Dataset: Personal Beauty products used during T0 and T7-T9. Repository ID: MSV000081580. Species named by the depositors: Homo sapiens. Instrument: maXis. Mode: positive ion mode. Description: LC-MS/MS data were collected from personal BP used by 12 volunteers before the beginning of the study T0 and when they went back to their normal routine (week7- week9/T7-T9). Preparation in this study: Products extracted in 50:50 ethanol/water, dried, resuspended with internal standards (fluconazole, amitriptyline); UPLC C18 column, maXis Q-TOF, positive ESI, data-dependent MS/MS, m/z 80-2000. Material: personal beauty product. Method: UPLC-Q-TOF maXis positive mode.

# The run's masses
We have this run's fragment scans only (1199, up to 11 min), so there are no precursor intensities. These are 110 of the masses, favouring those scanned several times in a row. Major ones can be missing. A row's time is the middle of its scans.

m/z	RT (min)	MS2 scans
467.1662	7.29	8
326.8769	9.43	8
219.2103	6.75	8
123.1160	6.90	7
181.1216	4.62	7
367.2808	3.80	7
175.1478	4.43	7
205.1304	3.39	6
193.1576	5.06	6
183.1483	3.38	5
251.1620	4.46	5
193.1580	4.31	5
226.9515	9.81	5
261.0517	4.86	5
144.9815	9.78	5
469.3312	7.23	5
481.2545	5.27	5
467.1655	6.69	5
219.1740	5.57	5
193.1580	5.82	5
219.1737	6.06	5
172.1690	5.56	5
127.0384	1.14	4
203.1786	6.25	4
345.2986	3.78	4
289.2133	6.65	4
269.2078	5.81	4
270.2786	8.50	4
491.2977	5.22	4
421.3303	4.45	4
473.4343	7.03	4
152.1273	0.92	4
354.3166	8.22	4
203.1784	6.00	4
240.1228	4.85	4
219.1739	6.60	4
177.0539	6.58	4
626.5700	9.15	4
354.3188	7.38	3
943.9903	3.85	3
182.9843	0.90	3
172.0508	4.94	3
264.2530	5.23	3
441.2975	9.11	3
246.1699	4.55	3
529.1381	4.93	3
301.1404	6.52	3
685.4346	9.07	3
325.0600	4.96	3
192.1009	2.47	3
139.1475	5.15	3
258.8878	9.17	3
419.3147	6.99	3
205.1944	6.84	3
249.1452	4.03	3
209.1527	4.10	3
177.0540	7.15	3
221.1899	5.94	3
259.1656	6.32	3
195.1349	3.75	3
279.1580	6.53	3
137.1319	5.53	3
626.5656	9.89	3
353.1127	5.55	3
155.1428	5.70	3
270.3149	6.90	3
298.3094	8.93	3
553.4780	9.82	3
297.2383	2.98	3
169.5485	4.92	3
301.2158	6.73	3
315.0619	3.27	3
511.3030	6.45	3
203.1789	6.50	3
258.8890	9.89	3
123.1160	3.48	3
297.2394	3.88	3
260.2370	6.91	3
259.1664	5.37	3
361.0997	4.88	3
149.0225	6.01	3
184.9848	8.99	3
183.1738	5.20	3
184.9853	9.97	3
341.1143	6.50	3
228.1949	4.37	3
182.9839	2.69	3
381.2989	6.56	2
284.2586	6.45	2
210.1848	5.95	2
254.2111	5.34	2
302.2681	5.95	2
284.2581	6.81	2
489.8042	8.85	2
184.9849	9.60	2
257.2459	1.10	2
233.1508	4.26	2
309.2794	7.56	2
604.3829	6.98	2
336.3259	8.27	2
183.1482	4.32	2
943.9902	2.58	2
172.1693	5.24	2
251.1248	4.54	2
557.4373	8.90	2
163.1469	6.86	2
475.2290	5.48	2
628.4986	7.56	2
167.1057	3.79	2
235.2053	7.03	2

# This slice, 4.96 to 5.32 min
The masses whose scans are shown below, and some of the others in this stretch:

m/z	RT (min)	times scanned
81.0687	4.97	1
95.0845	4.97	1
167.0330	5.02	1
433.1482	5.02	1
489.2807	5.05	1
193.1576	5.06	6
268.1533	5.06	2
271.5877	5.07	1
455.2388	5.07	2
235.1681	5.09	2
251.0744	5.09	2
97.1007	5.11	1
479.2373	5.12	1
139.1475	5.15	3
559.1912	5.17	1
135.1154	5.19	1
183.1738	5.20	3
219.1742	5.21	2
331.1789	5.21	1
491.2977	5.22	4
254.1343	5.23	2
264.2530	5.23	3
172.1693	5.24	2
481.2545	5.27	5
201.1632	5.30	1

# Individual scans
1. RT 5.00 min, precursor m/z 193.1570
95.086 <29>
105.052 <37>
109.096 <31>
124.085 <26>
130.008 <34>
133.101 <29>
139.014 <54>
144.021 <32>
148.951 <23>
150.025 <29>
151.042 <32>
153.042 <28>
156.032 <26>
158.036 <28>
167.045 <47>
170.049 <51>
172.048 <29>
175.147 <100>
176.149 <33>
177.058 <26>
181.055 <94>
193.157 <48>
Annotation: Ion formula probably C13H21O+. This scan alone may not settle the call. Some main peaks are unassigned, so the spectrum may be mixed.

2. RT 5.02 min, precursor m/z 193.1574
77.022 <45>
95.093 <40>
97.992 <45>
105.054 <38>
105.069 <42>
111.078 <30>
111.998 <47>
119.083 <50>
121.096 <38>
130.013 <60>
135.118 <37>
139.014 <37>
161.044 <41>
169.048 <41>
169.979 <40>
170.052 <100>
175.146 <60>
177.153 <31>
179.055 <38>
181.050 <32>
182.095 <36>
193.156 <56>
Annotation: Precursor loses H2O to 175.146. Small ions: 135.118 C10H15+. No confident formula. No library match.

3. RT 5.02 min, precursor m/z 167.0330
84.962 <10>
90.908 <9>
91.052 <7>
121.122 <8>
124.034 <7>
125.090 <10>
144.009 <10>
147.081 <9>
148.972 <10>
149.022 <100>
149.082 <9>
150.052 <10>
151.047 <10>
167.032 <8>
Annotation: Precursor loses H2O to 149.022. Formula candidates: C8H7O4+, score 0.67. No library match.

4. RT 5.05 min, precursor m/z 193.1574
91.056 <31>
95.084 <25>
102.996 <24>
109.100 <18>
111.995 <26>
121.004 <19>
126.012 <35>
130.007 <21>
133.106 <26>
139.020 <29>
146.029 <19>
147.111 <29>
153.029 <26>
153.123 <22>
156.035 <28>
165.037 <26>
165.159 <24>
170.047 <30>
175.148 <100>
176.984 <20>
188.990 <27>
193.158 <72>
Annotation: Ion formula probably C13H21O+. This scan alone may not settle the call. Some main peaks are unassigned, so the spectrum may be mixed.

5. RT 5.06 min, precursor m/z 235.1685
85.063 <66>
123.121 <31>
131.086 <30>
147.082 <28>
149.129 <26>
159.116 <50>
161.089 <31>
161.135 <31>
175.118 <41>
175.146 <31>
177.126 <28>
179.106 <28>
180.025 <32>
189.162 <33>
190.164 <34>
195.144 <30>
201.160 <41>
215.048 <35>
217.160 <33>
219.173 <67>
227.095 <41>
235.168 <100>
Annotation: Ion formula C15H23O2+; adduct and structure open. Some main peaks are unassigned, so the spectrum may be mixed.

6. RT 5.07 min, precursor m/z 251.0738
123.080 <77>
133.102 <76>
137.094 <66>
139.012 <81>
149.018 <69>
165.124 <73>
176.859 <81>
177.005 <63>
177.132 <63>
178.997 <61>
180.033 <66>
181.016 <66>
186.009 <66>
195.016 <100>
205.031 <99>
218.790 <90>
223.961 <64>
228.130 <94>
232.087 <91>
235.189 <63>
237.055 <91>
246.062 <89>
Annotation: Precursor loses C2H6O to 205.031. Small ions: 133.102 C10H13+. No confident formula. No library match.

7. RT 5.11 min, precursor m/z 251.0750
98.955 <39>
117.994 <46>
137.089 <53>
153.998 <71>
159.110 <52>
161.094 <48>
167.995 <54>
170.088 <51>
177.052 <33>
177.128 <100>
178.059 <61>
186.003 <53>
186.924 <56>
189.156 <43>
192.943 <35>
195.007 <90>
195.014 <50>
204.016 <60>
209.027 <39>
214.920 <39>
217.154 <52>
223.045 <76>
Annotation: Precursor loses C3H6 to 209.027. No confident formula. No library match.

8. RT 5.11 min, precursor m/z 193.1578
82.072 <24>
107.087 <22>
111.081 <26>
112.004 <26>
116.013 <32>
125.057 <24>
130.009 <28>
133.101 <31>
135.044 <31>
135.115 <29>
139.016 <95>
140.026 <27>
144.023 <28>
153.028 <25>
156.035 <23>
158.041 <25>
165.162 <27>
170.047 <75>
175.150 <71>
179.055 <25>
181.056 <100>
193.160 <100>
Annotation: Ion formula probably C13H21O+. This scan alone may not settle the call. Some main peaks are unassigned, so the spectrum may be mixed.

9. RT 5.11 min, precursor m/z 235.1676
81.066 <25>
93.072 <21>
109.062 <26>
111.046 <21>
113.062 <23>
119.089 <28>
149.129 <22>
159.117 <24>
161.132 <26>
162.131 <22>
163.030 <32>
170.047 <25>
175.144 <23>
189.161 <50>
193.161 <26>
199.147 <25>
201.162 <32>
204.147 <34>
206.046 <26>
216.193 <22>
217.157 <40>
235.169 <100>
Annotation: Ion formula probably C15H23O2+. This scan alone may not settle the call. Some main peaks are unassigned, so the spectrum may be mixed.

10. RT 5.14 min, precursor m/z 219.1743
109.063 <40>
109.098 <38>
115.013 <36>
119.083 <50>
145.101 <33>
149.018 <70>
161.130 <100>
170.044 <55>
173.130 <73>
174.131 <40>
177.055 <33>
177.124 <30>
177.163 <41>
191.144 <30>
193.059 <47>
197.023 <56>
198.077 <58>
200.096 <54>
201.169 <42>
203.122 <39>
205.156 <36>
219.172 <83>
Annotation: Precursor loses C2H4 to 191.144, C2H2O to 177.163. No confident formula. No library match.

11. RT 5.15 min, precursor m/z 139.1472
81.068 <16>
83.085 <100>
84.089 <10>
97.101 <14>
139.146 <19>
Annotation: Ion formula C10H19+; adduct and structure open. (p = 1.00).
Annotated peaks: m/z 81.068 C6H9+ loss of C4H10; m/z 83.085 C6H11+ loss of C4H8; m/z 97.101 C7H13+ loss of C3H6
Candidates for C10H20O [M+H-H2O]+, with the chance of each: 2,7-dimethyloct-6-en-2-ol, CC(C)=CCCCC(C)(C)O: 8%; 1,2,4,4-tetramethylcyclohexan-1-ol, CC1CC(C)(C)CCC1(C)O: 5%; Menthol(-), CC1CCC(C(C)C)C(O)C1: 4%; none of these: 83%

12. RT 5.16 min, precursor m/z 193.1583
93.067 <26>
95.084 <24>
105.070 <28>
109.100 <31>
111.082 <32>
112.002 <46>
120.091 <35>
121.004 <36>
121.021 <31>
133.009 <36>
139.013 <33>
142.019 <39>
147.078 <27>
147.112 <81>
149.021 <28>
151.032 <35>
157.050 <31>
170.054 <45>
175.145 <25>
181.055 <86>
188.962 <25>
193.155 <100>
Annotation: Small ions: 105.070 C8H9+. No confident formula. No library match.

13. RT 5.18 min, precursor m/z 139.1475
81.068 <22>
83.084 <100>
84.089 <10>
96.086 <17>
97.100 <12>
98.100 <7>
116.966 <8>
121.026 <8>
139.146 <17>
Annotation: Ion formula probably C10H19+. This scan alone may not settle the call. (p = 0.89).
Annotated peaks: m/z 81.068 C6H9+ loss of C4H10; m/z 83.084 C6H11+ loss of C4H8; m/z 97.100 C7H13+ loss of C3H6

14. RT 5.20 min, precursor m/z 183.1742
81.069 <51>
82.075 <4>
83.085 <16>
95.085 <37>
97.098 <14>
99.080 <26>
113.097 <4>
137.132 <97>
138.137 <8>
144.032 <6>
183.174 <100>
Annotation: Ion formula C12H23O+; adduct and structure open. (p = 1.00).
Annotated peaks: m/z 81.069 C6H9+; m/z 83.085 C6H11+; m/z 95.085 C7H11+ loss of C5H12O; m/z 99.080 C6H11O+ loss of C6H12; m/z 113.097 C7H13O+ loss of C5H10; m/z 137.132 C10H17+ loss of C2H6O; m/z 183.174 C12H23O+ precursor

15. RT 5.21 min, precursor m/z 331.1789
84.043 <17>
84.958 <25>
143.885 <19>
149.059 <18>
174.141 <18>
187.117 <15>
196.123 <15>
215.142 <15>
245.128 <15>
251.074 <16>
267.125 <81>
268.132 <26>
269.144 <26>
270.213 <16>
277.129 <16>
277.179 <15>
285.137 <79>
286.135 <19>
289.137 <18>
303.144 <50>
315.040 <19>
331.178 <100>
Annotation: Precursor loses C2H6O to 285.137. Formula candidates: C15H28N2O4P+, score 0.09. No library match.

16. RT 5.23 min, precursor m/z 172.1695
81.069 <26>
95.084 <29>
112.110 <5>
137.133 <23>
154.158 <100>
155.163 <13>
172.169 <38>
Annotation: Ion C10H22NO+, likely [M+H]+ of C10H21NO; structure open. This scan alone may not settle the call. (p = 0.91).
Annotated peaks: m/z 81.069 C6H9+; m/z 95.084 C7H11+; m/z 137.133 C10H17+ loss of H2O + NH3; m/z 154.158 C10H20N+ loss of H2O; m/z 172.169 C10H22NO+ precursor
Candidates for C10H21NO [M+H]+, with the chance of each: 3-(aminomethyl)-3,5,5-trimethylcyclohexan-1-ol, CC1(C)CC(O)CC(C)(CN)C1: 32%; none of these: 68%

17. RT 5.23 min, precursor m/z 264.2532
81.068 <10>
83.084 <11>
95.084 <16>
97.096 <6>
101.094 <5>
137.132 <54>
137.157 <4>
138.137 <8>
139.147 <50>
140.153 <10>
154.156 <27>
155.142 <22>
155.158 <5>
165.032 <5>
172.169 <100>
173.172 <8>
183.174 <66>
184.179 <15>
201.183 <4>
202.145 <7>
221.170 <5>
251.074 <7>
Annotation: No confident formula. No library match.

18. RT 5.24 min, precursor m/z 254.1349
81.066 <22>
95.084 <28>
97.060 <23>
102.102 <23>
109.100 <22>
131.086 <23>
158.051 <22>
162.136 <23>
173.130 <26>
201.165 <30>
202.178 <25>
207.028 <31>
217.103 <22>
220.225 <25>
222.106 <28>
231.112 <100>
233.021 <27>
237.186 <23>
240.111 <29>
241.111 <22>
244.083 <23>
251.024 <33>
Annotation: Small ions: 131.086 C10H11+, 102.102 C4H12N3+. No confident formula. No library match.

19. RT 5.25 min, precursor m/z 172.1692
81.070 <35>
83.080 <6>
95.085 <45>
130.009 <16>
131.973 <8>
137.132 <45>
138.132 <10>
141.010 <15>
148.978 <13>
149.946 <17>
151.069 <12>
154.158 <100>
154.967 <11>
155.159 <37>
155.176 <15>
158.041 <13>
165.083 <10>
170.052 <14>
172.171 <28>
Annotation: Ion C10H22NO+, likely [M+H]+ of C10H21NO; structure open. (p = 0.98).
Annotated peaks: m/z 81.070 C6H9+; m/z 95.085 C7H11+; m/z 137.132 C10H17+ loss of H2O + NH3; m/z 154.158 C10H20N+ loss of H2O; m/z 172.171 C10H22NO+ precursor
Candidates for C10H21NO [M+H]+, with the chance of each: 3-(aminomethyl)-3,5,5-trimethylcyclohexan-1-ol, CC1(C)CC(O)CC(C)(CN)C1: 35%; none of these: 65%

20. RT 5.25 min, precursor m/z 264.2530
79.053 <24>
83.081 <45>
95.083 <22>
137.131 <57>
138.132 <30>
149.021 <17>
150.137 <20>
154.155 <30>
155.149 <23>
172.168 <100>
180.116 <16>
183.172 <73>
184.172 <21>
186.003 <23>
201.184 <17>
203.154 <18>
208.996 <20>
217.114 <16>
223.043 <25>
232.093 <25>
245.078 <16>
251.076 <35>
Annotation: Ion formula probably C14H34NO3+. Some main peaks are unassigned, so the spectrum may be mixed.

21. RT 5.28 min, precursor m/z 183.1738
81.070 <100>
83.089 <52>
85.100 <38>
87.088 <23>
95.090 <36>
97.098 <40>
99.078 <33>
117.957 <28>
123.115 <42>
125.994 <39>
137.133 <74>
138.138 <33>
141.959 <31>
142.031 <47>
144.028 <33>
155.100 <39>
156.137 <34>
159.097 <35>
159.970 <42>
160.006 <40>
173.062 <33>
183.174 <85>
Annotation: Ion C12H23O+, likely [M+H]+ of C12H22O; structure open. Some main peaks are unassigned, so the spectrum may be mixed.

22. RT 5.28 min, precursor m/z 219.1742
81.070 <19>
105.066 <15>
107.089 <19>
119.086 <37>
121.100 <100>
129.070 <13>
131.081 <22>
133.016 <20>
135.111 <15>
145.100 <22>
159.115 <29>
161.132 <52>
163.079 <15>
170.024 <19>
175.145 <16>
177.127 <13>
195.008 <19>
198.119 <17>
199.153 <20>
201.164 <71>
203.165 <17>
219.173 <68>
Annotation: Ion formula C15H23O+; adduct and structure open. (p = 1.00).
Annotated peaks: m/z 81.070 C6H9+; m/z 119.086 C9H11+; m/z 121.100 C9H13+ loss of C6H10O; m/z 145.100 C11H13+ loss of C4H10O; m/z 159.115 C12H15+ loss of C3H8O; m/z 161.132 C12H17+ loss of C3H6O; m/z 177.127 C12H17O+ loss of C3H6; m/z 201.164 C15H21+ loss of H2O; m/z 219.173 C15H23O+ precursor

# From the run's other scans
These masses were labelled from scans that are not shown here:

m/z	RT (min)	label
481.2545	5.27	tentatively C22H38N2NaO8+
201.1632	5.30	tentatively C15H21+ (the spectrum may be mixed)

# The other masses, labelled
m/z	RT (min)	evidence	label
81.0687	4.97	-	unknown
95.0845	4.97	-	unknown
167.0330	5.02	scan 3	unknown
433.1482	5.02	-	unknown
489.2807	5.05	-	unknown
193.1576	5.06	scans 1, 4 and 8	tentatively C13H21O+ (the spectrum may be mixed)
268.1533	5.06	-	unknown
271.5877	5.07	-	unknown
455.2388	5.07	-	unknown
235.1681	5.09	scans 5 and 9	probably C15H23O2+ (the spectrum may be mixed)
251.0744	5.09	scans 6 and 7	unknown
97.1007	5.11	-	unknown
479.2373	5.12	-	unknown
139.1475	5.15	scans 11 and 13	C10H19+
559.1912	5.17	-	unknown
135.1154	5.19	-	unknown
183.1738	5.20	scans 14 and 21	probably C12H22O [M+H]+ (the spectrum may be mixed)
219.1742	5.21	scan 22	C15H23O+
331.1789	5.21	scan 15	unknown
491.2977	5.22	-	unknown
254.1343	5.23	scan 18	unknown
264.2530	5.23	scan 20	tentatively C14H34NO3+ (the spectrum may be mixed)
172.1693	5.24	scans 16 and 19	probably C10H21NO [M+H]+